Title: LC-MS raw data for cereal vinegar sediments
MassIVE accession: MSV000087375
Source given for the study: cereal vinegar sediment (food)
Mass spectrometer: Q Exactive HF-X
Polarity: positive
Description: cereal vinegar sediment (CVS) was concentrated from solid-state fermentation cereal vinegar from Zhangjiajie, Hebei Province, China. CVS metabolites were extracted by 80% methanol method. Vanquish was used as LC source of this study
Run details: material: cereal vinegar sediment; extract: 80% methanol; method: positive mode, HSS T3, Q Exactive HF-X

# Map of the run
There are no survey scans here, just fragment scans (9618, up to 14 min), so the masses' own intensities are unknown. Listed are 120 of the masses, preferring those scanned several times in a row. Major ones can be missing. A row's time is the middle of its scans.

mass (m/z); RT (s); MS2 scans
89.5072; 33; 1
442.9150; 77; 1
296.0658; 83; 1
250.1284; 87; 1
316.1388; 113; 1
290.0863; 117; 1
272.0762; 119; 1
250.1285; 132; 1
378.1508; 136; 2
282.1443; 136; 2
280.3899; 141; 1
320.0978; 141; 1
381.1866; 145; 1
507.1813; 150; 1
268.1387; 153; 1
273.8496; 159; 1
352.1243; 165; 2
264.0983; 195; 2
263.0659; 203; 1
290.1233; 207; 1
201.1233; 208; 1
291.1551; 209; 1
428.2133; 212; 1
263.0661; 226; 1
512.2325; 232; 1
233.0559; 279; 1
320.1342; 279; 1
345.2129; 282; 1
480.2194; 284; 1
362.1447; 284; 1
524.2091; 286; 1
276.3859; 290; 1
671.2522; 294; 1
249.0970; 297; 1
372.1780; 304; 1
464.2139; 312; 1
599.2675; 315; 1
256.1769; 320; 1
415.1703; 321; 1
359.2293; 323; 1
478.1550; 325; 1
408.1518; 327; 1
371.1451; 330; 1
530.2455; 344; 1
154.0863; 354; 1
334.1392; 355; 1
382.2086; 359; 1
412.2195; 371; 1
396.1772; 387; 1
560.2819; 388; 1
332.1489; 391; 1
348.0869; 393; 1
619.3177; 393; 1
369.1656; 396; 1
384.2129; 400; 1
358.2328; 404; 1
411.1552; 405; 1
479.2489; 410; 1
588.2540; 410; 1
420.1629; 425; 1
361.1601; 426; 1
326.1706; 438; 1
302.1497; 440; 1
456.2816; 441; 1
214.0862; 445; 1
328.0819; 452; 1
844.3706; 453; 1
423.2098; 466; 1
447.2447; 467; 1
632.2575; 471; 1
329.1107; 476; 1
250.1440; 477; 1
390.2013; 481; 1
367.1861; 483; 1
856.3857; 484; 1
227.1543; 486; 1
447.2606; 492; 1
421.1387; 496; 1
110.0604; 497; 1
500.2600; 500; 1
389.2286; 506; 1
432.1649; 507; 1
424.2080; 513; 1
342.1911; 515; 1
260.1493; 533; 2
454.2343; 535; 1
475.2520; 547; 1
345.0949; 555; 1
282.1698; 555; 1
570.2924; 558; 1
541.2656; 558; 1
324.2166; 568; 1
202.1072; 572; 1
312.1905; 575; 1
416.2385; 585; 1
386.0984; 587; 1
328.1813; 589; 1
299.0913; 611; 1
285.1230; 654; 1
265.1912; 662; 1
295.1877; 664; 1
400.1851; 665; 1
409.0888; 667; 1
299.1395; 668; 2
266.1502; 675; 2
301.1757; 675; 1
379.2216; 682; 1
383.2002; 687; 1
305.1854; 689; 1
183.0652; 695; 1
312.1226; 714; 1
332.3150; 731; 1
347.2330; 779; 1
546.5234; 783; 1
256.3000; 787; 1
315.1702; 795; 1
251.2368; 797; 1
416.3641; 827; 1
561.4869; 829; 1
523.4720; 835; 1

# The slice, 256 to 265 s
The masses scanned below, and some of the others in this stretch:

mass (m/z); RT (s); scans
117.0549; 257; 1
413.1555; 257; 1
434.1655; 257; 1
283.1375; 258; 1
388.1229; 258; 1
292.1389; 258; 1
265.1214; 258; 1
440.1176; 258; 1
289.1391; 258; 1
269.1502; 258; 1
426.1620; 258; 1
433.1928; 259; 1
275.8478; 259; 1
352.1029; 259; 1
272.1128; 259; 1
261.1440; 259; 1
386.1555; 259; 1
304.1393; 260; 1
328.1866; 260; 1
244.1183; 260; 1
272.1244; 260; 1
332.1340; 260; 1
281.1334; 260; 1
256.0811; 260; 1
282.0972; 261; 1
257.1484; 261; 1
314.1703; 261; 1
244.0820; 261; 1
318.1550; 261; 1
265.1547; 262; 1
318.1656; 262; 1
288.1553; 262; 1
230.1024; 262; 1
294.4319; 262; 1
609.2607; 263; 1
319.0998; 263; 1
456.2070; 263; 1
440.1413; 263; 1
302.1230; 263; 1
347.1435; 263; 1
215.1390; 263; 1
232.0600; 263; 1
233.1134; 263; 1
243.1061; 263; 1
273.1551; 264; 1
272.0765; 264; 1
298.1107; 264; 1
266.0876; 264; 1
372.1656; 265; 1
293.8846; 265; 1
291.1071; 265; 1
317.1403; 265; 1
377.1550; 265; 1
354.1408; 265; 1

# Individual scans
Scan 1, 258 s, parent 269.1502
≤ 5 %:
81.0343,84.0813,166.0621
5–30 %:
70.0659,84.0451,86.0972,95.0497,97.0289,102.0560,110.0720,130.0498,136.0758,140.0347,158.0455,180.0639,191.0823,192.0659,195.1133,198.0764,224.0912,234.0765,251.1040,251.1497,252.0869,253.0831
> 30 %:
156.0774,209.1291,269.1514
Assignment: Losses from the precursor: C2H4O2 to 209.1291. Fragments with one fitting formula: 158.0455 C6H8NO4+, 140.0347 C6H6NO3+, 110.0720 C5H8N3+, 102.0560 C4H8NO2+, 97.0289 C5H5O2+, 95.0497 C6H7O+, 86.0972 C5H12N+, 84.0451 C4H6NO+, 70.0659 C4H8N+. Commonly read as 110.0720 (histidine immonium), 70.0659 (proline immonium), though other structures fit.

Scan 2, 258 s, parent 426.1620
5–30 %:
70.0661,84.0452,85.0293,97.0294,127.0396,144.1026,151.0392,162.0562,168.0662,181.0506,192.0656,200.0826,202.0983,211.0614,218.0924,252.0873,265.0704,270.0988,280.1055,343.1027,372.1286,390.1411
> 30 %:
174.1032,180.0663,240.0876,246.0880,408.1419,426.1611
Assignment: Losses from the precursor: C6H10O4 to 280.1055. Fragments with one fitting formula: 174.1032 C10H12N3+, 168.0662 C8H10NO3+, 144.1026 C7H14NO2+, 127.0396 C6H7O3+, 97.0294 C5H5O2+, 85.0293 C4H5O2+, 84.0452 C4H6NO+. Formula candidates: C17H24N5O8+, score 0.23.

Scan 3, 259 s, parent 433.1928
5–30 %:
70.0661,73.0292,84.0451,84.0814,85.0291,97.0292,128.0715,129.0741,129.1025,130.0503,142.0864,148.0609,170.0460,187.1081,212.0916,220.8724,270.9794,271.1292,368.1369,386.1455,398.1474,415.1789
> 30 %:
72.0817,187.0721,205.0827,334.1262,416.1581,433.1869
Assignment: Fragments with one fitting formula: 130.0503 C5H8NO3+, 129.1025 C6H13N2O+, 128.0715 C6H10NO2+, 97.0292 C5H5O2+, 85.0291 C4H5O2+, 84.0814 C5H10N+, 84.0451 C4H6NO+, 73.0292 C3H5O2+, 72.0817 C4H10N+, 70.0661 C4H8N+.

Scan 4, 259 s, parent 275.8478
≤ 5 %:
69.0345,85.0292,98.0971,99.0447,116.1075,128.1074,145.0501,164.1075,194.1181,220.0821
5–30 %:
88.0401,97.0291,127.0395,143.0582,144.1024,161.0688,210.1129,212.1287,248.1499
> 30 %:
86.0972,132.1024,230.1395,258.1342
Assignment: No annotation.

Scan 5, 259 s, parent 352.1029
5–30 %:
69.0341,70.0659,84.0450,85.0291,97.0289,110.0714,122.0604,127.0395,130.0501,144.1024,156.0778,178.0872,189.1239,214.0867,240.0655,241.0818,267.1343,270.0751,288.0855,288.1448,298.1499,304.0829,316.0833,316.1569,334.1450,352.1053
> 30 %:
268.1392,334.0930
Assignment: Losses from the precursor: H2O to 334.0930, 2 H2O to 316.0833. Fragments with one fitting formula: 156.0778 C6H10N3O2+, 144.1024 C7H14NO2+, 130.0501 C5H8NO3+, 127.0395 C6H7O3+, 122.0604 C7H8NO+, 110.0714 C5H8N3+, 97.0289 C5H5O2+, 85.0291 C4H5O2+, 84.0450 C4H6NO+, 70.0659 C4H8N+, 69.0341 C4H5O+.

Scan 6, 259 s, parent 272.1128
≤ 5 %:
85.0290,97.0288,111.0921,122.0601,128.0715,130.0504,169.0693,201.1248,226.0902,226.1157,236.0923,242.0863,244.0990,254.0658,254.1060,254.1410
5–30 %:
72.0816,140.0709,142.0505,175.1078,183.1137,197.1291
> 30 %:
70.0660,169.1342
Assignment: Ion formula C12H18NO6+; adduct and structure open. Possibly formed in the source.

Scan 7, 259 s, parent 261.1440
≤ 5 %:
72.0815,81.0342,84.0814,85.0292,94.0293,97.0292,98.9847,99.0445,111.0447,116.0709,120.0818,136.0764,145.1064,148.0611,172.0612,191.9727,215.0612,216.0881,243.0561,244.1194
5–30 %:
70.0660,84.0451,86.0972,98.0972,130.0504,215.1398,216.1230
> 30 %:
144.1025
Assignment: Likely formula C11H20N2O5 ([M+H]+, ion C11H21N2O5+). Likely class: Carboxylic acids and derivatives.
Assigned peaks:
  m/z 244.1194 C11H18NO5+
  m/z 215.1398 C10H19N2O3+
  m/z 144.1025 C7H14NO2+
  m/z 136.0764 C8H10NO+
  m/z 130.0504 C5H8NO3+
  m/z 120.0818 C8H10N+
  m/z 98.0972 C6H12N+
  m/z 97.0292 C5H5O2+
  m/z 86.0972 C5H12N+
  m/z 84.0451 C4H6NO+
  m/z 70.0660 C4H8N+

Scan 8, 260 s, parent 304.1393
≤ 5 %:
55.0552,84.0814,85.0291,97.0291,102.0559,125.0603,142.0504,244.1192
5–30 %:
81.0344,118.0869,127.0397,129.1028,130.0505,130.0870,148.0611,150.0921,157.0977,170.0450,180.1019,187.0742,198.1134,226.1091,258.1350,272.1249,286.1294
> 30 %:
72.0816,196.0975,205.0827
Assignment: Likely formula C13H21NO7 ([M+H]+, ion C13H22NO7+). Likely class: Carboxylic acids and derivatives.
Assigned peaks:
  m/z 286.1294 C13H20NO6+
  m/z 258.1350 C12H20NO5+
  m/z 244.1192 C11H18NO5+
  m/z 226.1091 C11H16NO4+
  m/z 198.1134 C10H16NO3+
  m/z 196.0975 C10H14NO3+
  m/z 180.1019 C10H14NO2+
  m/z 170.0450 C7H8NO4+
  m/z 150.0921 C9H12NO+
  m/z 148.0611 C5H10NO4+
  m/z 130.0870 C6H12NO2+
  m/z 130.0505 C5H8NO3+
  m/z 127.0397 C6H7O3+
  m/z 125.0603 C7H9O2+
  m/z 118.0869 C5H12NO2+
  m/z 102.0559 C4H8NO2+
  m/z 97.0291 C5H5O2+
  m/z 84.0814 C5H10N+
  m/z 81.0344 C5H5O+
  m/z 72.0816 C4H10N+
  m/z 55.0552 C4H7+

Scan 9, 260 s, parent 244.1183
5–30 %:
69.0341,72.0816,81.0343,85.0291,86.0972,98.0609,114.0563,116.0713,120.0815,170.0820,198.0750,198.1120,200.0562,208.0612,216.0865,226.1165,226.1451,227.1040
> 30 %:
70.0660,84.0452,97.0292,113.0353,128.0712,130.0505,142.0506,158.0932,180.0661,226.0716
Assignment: Likely formula C11H17NO5 ([M+H]+, ion C11H18NO5+). Likely class: Carboxylic acids and derivatives.
Assigned peaks:
  m/z 200.0562 C8H10NO5+
  m/z 180.0661 C9H10NO3+
  m/z 170.0820 C8H12NO3+
  m/z 142.0506 C6H8NO3+
  m/z 130.0505 C5H8NO3+
  m/z 128.0712 C6H10NO2+
  m/z 120.0815 C8H10N+
  m/z 116.0713 C5H10NO2+
  m/z 114.0563 C5H8NO2+
  m/z 98.0609 C5H8NO+
  m/z 97.0292 C5H5O2+
  m/z 86.0972 C5H12N+
  m/z 85.0291 C4H5O2+
  m/z 84.0452 C4H6NO+
  m/z 81.0343 C5H5O+
  m/z 72.0816 C4H10N+
  m/z 70.0660 C4H8N+
  m/z 69.0341 C4H5O+

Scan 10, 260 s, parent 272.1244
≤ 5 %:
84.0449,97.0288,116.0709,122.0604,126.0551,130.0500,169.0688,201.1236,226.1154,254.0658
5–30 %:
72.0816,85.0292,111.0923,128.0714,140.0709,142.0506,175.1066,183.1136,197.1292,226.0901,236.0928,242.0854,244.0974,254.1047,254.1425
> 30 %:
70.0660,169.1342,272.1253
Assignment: Likely formula C11H17N3O5 ([M+H]+, ion C11H18N3O5+).
Assigned peaks:
  m/z 272.1253 C11H18N3O5+ (precursor)
  m/z 197.1292 C10H17N2O2+
  m/z 183.1136 C9H15N2O2+
  m/z 169.1342 C9H17N2O+
  m/z 142.0506 C6H8NO3+
  m/z 140.0709 C7H10NO2+
  m/z 130.0500 C5H8NO3+
  m/z 128.0714 C6H10NO2+
  m/z 122.0604 C7H8NO+
  m/z 111.0923 C6H11N2+
  m/z 97.0288 C5H5O2+
  m/z 85.0292 C4H5O2+
  m/z 84.0449 C4H6NO+
  m/z 72.0816 C4H10N+
  m/z 70.0660 C4H8N+

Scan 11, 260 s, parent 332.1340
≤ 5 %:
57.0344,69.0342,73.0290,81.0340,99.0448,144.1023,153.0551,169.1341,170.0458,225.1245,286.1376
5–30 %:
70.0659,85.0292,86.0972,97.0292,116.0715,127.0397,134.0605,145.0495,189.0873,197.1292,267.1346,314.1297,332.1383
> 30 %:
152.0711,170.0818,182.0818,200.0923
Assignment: Ion formula C14H22NO8+; adduct and structure open.
Assigned peaks:
  m/z 332.1383 C14H22NO8+ (precursor)
  m/z 200.0923 C9H14NO4+
  m/z 182.0818 C9H12NO3+
  m/z 170.0818 C8H12NO3+
  m/z 152.0711 C8H10NO2+
  m/z 145.0495 C6H9O4+
  m/z 144.1023 C7H14NO2+
  m/z 134.0605 C8H8NO+
  m/z 127.0397 C6H7O3+
  m/z 116.0715 C5H10NO2+
  m/z 97.0292 C5H5O2+
  m/z 86.0972 C5H12N+
  m/z 85.0292 C4H5O2+
  m/z 81.0340 C5H5O+
  m/z 70.0659 C4H8N+
  m/z 69.0342 C4H5O+

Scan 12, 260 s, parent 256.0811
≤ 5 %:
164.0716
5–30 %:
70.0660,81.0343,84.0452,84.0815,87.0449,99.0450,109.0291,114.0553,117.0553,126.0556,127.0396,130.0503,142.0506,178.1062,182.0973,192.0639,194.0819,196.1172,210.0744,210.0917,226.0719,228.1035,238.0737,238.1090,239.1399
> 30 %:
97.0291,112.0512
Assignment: Ion formula C11H14NO6+; adduct and structure open.
Assigned peaks:
  m/z 226.0719 C10H12NO5+
  m/z 194.0819 C10H12NO3+
  m/z 164.0716 C9H10NO2+
  m/z 142.0506 C6H8NO3+
  m/z 130.0503 C5H8NO3+
  m/z 127.0396 C6H7O3+
  m/z 126.0556 C6H8NO2+
  m/z 117.0553 C5H9O3+
  m/z 109.0291 C6H5O2+
  m/z 99.0450 C5H7O2+
  m/z 97.0291 C5H5O2+
  m/z 87.0449 C4H7O2+
  m/z 84.0815 C5H10N+
  m/z 84.0452 C4H6NO+
  m/z 81.0343 C5H5O+
  m/z 70.0660 C4H8N+

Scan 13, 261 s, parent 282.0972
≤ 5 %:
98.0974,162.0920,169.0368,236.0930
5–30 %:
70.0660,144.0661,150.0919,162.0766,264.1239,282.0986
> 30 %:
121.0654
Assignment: Ion formula C13H16NO6+; adduct and structure open.
Assigned peaks:
  m/z 282.0986 C13H16NO6+ (precursor)
  m/z 236.0930 C12H14NO4+
  m/z 162.0920 C10H12NO+
  m/z 162.0766 C6H12NO4+
  m/z 150.0919 C9H12NO+
  m/z 144.0661 C6H10NO3+
  m/z 121.0654 C8H9O+
  m/z 70.0660 C4H8N+

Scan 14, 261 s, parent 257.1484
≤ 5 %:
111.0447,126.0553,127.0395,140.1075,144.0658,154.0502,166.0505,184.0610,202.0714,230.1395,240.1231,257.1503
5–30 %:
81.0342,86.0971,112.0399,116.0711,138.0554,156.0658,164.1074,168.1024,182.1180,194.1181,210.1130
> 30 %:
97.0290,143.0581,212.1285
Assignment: Ion formula probably C12H21N2O4+. Another ion of the same compound would help confirm this.
Assigned peaks:
  m/z 257.1503 C12H21N2O4+ (precursor)
  m/z 212.1285 C11H18NO3+
  m/z 210.1130 C11H16NO3+
  m/z 194.1181 C11H16NO2+
  m/z 184.0610 C8H10NO4+
  m/z 182.1180 C10H16NO2+
  m/z 168.1024 C9H14NO2+
  m/z 164.1074 C10H14NO+
  m/z 156.0658 C7H10NO3+
  m/z 138.0554 C7H8NO2+
  m/z 116.0711 C5H10NO2+
  m/z 112.0399 C5H6NO2+
  m/z 97.0290 C5H5O2+
  m/z 86.0971 C5H12N+
  m/z 81.0342 C5H5O+

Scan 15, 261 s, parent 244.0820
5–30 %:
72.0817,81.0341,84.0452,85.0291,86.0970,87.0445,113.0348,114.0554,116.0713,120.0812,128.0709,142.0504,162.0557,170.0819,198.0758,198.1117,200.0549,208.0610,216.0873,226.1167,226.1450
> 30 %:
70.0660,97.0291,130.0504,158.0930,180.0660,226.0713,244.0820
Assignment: Likely formula C10H13NO6 ([M+H]+, ion C10H14NO6+). Likely class: Carboxylic acids and derivatives.
Assigned peaks:
  m/z 244.0820 C10H14NO6+ (precursor)
  m/z 226.0713 C10H12NO5+
  m/z 216.0873 C9H14NO5+
  m/z 208.0610 C10H10NO4+
  m/z 180.0660 C9H10NO3+
  m/z 170.0819 C8H12NO3+
  m/z 162.0557 C9H8NO2+
  m/z 142.0504 C6H8NO3+
  m/z 130.0504 C5H8NO3+
  m/z 128.0709 C6H10NO2+
  m/z 120.0812 C8H10N+
  m/z 116.0713 C5H10NO2+
  m/z 114.0554 C5H8NO2+
  m/z 97.0291 C5H5O2+
  m/z 87.0445 C4H7O2+
  m/z 85.0291 C4H5O2+
  m/z 84.0452 C4H6NO+
  m/z 81.0341 C5H5O+
  m/z 72.0817 C4H10N+
  m/z 70.0660 C4H8N+

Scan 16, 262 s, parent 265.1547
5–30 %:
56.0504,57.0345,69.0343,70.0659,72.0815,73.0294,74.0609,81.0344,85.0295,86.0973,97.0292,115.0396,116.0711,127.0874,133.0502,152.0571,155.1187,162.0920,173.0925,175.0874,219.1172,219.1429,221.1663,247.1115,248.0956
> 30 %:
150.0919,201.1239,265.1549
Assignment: Ion formula probably C14H21N2O3+.
Assigned peaks:
  m/z 265.1549 C14H21N2O3+ (precursor)
  m/z 221.1663 C13H21N2O+
  m/z 201.1239 C9H17N2O3+
  m/z 175.0874 C10H11N2O+
  m/z 173.0925 C7H13N2O3+
  m/z 162.0920 C10H12NO+
  m/z 155.1187 C8H15N2O+
  m/z 150.0919 C9H12NO+
  m/z 127.0874 C6H11N2O+
  m/z 116.0711 C5H10NO2+
  m/z 115.0396 C5H7O3+
  m/z 97.0292 C5H5O2+
  m/z 86.0973 C5H12N+
  m/z 85.0295 C4H5O2+
  m/z 81.0344 C5H5O+
  m/z 74.0609 C3H8NO+
  m/z 73.0294 C3H5O2+
  m/z 72.0815 C4H10N+
  m/z 70.0659 C4H8N+
  m/z 69.0343 C4H5O+
  m/z 57.0345 C3H5O+
  m/z 56.0504 C3H6N+

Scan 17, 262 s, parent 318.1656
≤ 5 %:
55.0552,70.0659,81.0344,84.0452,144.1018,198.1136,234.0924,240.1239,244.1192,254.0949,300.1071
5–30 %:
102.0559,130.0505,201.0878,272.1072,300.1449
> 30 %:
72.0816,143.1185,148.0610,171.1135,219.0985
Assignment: Likely formula C13H23N3O6 ([M+H]+, ion C13H24N3O6+). Likely class: Polypeptides.
Assigned peaks:
  m/z 219.0985 C8H15N2O5+
  m/z 201.0878 C8H13N2O4+
  m/z 198.1136 C10H16NO3+
  m/z 171.1135 C8H15N2O2+
  m/z 148.0610 C5H10NO4+
  m/z 143.1185 C7H15N2O+
  m/z 130.0505 C5H8NO3+
  m/z 102.0559 C4H8NO2+
  m/z 84.0452 C4H6NO+
  m/z 81.0344 C5H5O+
  m/z 72.0816 C4H10N+
Ranked candidates for C13H23N3O6 [M+H]+:
  Ala-Val-Glu, CC(N)C(=O)NC(C(=O)NC(CCC(=O)O)C(=O)O)C(C)C (0.47)
  not listed (0.53)

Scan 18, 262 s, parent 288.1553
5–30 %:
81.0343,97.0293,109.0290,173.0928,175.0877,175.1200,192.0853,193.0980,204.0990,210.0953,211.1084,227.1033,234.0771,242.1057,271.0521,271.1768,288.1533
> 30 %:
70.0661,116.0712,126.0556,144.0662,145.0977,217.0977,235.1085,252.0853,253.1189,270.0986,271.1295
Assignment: Ion formula probably C12H22N3O5+.
Assigned peaks:
  m/z 271.1295 C12H19N2O5+
  m/z 253.1189 C12H17N2O4+
  m/z 235.1085 C12H15N2O3+
  m/z 227.1033 C10H15N2O4+
  m/z 217.0977 C12H13N2O2+
  m/z 211.1084 C10H15N2O3+
  m/z 204.0990 C7H14N3O4+
  m/z 193.0980 C10H13N2O2+
  m/z 175.0877 C10H11N2O+
  m/z 173.0928 C7H13N2O3+
  m/z 145.0977 C6H13N2O2+
  m/z 144.0662 C6H10NO3+
  m/z 126.0556 C6H8NO2+
  m/z 116.0712 C5H10NO2+
  m/z 109.0290 C6H5O2+
  m/z 97.0293 C5H5O2+
  m/z 81.0343 C5H5O+
  m/z 70.0661 C4H8N+

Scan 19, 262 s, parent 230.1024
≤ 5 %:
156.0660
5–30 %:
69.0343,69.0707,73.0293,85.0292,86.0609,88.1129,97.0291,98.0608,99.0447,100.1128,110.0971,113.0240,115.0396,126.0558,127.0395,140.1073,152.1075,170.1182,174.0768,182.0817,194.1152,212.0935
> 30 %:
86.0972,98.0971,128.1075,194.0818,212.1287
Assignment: Ion formula C10H16NO5+; adduct and structure open.
Assigned peaks:
  m/z 212.0935 C10H14NO4+
  m/z 194.0818 C10H12NO3+
  m/z 182.0817 C9H12NO3+
  m/z 174.0768 C7H12NO4+
  m/z 156.0660 C7H10NO3+
  m/z 152.1075 C9H14NO+
  m/z 140.1073 C8H14NO+
  m/z 128.1075 C7H14NO+
  m/z 127.0395 C6H7O3+
  m/z 126.0558 C6H8NO2+
  m/z 115.0396 C5H7O3+
  m/z 113.0240 C5H5O3+
  m/z 110.0971 C7H12N+
  m/z 100.1128 C6H14N+
  m/z 99.0447 C5H7O2+
  m/z 98.0971 C6H12N+
  m/z 98.0608 C5H8NO+
  m/z 97.0291 C5H5O2+
  m/z 86.0972 C5H12N+
  m/z 86.0609 C4H8NO+
  m/z 85.0292 C4H5O2+
  m/z 73.0293 C3H5O2+
  m/z 69.0707 C5H9+
  m/z 69.0343 C4H5O+

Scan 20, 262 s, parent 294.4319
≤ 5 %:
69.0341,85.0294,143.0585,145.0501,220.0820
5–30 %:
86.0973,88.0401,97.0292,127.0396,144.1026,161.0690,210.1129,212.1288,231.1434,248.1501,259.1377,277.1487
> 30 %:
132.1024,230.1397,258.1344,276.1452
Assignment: Fragments with one fitting formula: 88.0401 C3H6NO2+, 86.0973 C5H12N+. Commonly read as 86.0973 (leucine or isoleucine immonium), though other structures fit.

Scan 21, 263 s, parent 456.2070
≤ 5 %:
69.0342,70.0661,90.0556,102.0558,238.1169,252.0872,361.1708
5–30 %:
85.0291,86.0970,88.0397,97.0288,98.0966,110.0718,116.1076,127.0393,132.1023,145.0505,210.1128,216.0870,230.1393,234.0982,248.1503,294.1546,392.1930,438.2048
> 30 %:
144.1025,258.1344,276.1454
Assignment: Likely formula C18H33NO12 ([M+H]+, ion C18H34NO12+).
Assigned peaks:
  m/z 392.1930 C17H30NO9+
  m/z 276.1454 C12H22NO6+
  m/z 258.1344 C12H20NO5+
  m/z 248.1503 C11H22NO5+
  m/z 234.0982 C9H16NO6+
  m/z 230.1393 C11H20NO4+
  m/z 216.0870 C9H14NO5+
  m/z 210.1128 C11H16NO3+
  m/z 145.0505 C6H9O4+
  m/z 144.1025 C7H14NO2+
  m/z 132.1023 C6H14NO2+
  m/z 127.0393 C6H7O3+
  m/z 116.1076 C6H14NO+
  m/z 102.0558 C4H8NO2+
  m/z 98.0966 C6H12N+
  m/z 97.0288 C5H5O2+
  m/z 90.0556 C3H8NO2+
  m/z 88.0397 C3H6NO2+
  m/z 86.0970 C5H12N+
  m/z 85.0291 C4H5O2+

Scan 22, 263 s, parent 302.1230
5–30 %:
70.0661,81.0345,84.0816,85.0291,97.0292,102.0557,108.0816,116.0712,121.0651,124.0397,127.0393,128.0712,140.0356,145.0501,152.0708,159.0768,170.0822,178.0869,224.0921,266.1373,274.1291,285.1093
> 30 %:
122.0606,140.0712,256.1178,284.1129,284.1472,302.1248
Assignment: Likely formula C13H19NO7 ([M+H]+, ion C13H20NO7+).
Assigned peaks:
  m/z 302.1248 C13H20NO7+ (precursor)
  m/z 274.1291 C12H20NO6+
  m/z 224.0921 C11H14NO4+
  m/z 178.0869 C10H12NO2+
  m/z 170.0822 C8H12NO3+
  m/z 152.0708 C8H10NO2+
  m/z 145.0501 C6H9O4+
  m/z 140.0712 C7H10NO2+
  m/z 140.0356 C6H6NO3+
  m/z 128.0712 C6H10NO2+
  m/z 127.0393 C6H7O3+
  m/z 124.0397 C6H6NO2+
  m/z 122.0606 C7H8NO+
  m/z 121.0651 C8H9O+
  m/z 116.0712 C5H10NO2+
  m/z 108.0816 C7H10N+
  m/z 102.0557 C4H8NO2+
  m/z 97.0292 C5H5O2+
  m/z 85.0291 C4H5O2+
  m/z 84.0816 C5H10N+
  m/z 81.0345 C5H5O+
  m/z 70.0661 C4H8N+

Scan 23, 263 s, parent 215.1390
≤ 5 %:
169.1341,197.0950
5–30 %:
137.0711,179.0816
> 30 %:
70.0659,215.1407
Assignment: Ion formula C10H19N2O3+; adduct and structure open. Likely class: Carboxylic acids and derivatives.
Assigned peaks:
  m/z 215.1407 C10H19N2O3+ (precursor)
  m/z 137.0711 C7H9N2O+
  m/z 70.0659 C4H8N+

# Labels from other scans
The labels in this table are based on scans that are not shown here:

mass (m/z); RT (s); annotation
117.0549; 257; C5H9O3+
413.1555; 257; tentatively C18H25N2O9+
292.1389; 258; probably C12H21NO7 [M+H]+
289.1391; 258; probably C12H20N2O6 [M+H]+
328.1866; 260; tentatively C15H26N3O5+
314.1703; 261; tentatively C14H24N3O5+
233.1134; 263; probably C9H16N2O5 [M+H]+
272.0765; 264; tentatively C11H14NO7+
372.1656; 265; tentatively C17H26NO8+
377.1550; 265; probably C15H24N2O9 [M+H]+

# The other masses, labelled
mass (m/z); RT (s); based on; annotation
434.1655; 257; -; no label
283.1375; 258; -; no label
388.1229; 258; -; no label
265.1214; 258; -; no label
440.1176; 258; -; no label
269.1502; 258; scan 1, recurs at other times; no label (perhaps background, or a peak's tail)
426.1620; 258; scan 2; no label
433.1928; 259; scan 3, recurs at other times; no label (perhaps background, or a peak's tail)
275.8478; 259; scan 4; no label
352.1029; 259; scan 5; no label
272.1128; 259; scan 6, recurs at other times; probably C12H18NO6+ (perhaps background, or a peak's tail)
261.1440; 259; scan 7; probably C11H20N2O5 [M+H]+
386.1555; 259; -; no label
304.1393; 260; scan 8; probably C13H21NO7 [M+H]+
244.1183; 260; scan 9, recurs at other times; probably C11H17NO5 [M+H]+ (perhaps background, or a peak's tail)
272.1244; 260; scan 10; probably C11H17N3O5 [M+H]+
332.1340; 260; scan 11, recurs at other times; C14H22NO8+ (perhaps background, or a peak's tail)
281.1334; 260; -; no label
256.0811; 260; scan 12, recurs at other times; C11H14NO6+ (perhaps background, or a peak's tail)
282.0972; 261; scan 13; C13H16NO6+
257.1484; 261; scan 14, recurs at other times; tentatively C12H21N2O4+ (perhaps background, or a peak's tail)
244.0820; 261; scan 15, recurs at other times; probably C10H13NO6 [M+H]+ (perhaps background, or a peak's tail)
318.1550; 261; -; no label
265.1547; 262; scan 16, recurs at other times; tentatively C14H21N2O3+ (perhaps background, or a peak's tail)
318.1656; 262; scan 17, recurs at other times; probably C13H23N3O6 [M+H]+ (perhaps background, or a peak's tail)
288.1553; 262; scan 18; tentatively C12H22N3O5+
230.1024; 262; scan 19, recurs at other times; C10H16NO5+ (perhaps background, or a peak's tail)
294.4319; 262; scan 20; no label
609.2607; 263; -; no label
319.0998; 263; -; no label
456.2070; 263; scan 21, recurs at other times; probably C18H33NO12 [M+H]+ (perhaps background, or a peak's tail)
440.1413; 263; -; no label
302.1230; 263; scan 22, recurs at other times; probably C13H19NO7 [M+H]+ (perhaps background, or a peak's tail)
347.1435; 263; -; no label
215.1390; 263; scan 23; C10H19N2O3+
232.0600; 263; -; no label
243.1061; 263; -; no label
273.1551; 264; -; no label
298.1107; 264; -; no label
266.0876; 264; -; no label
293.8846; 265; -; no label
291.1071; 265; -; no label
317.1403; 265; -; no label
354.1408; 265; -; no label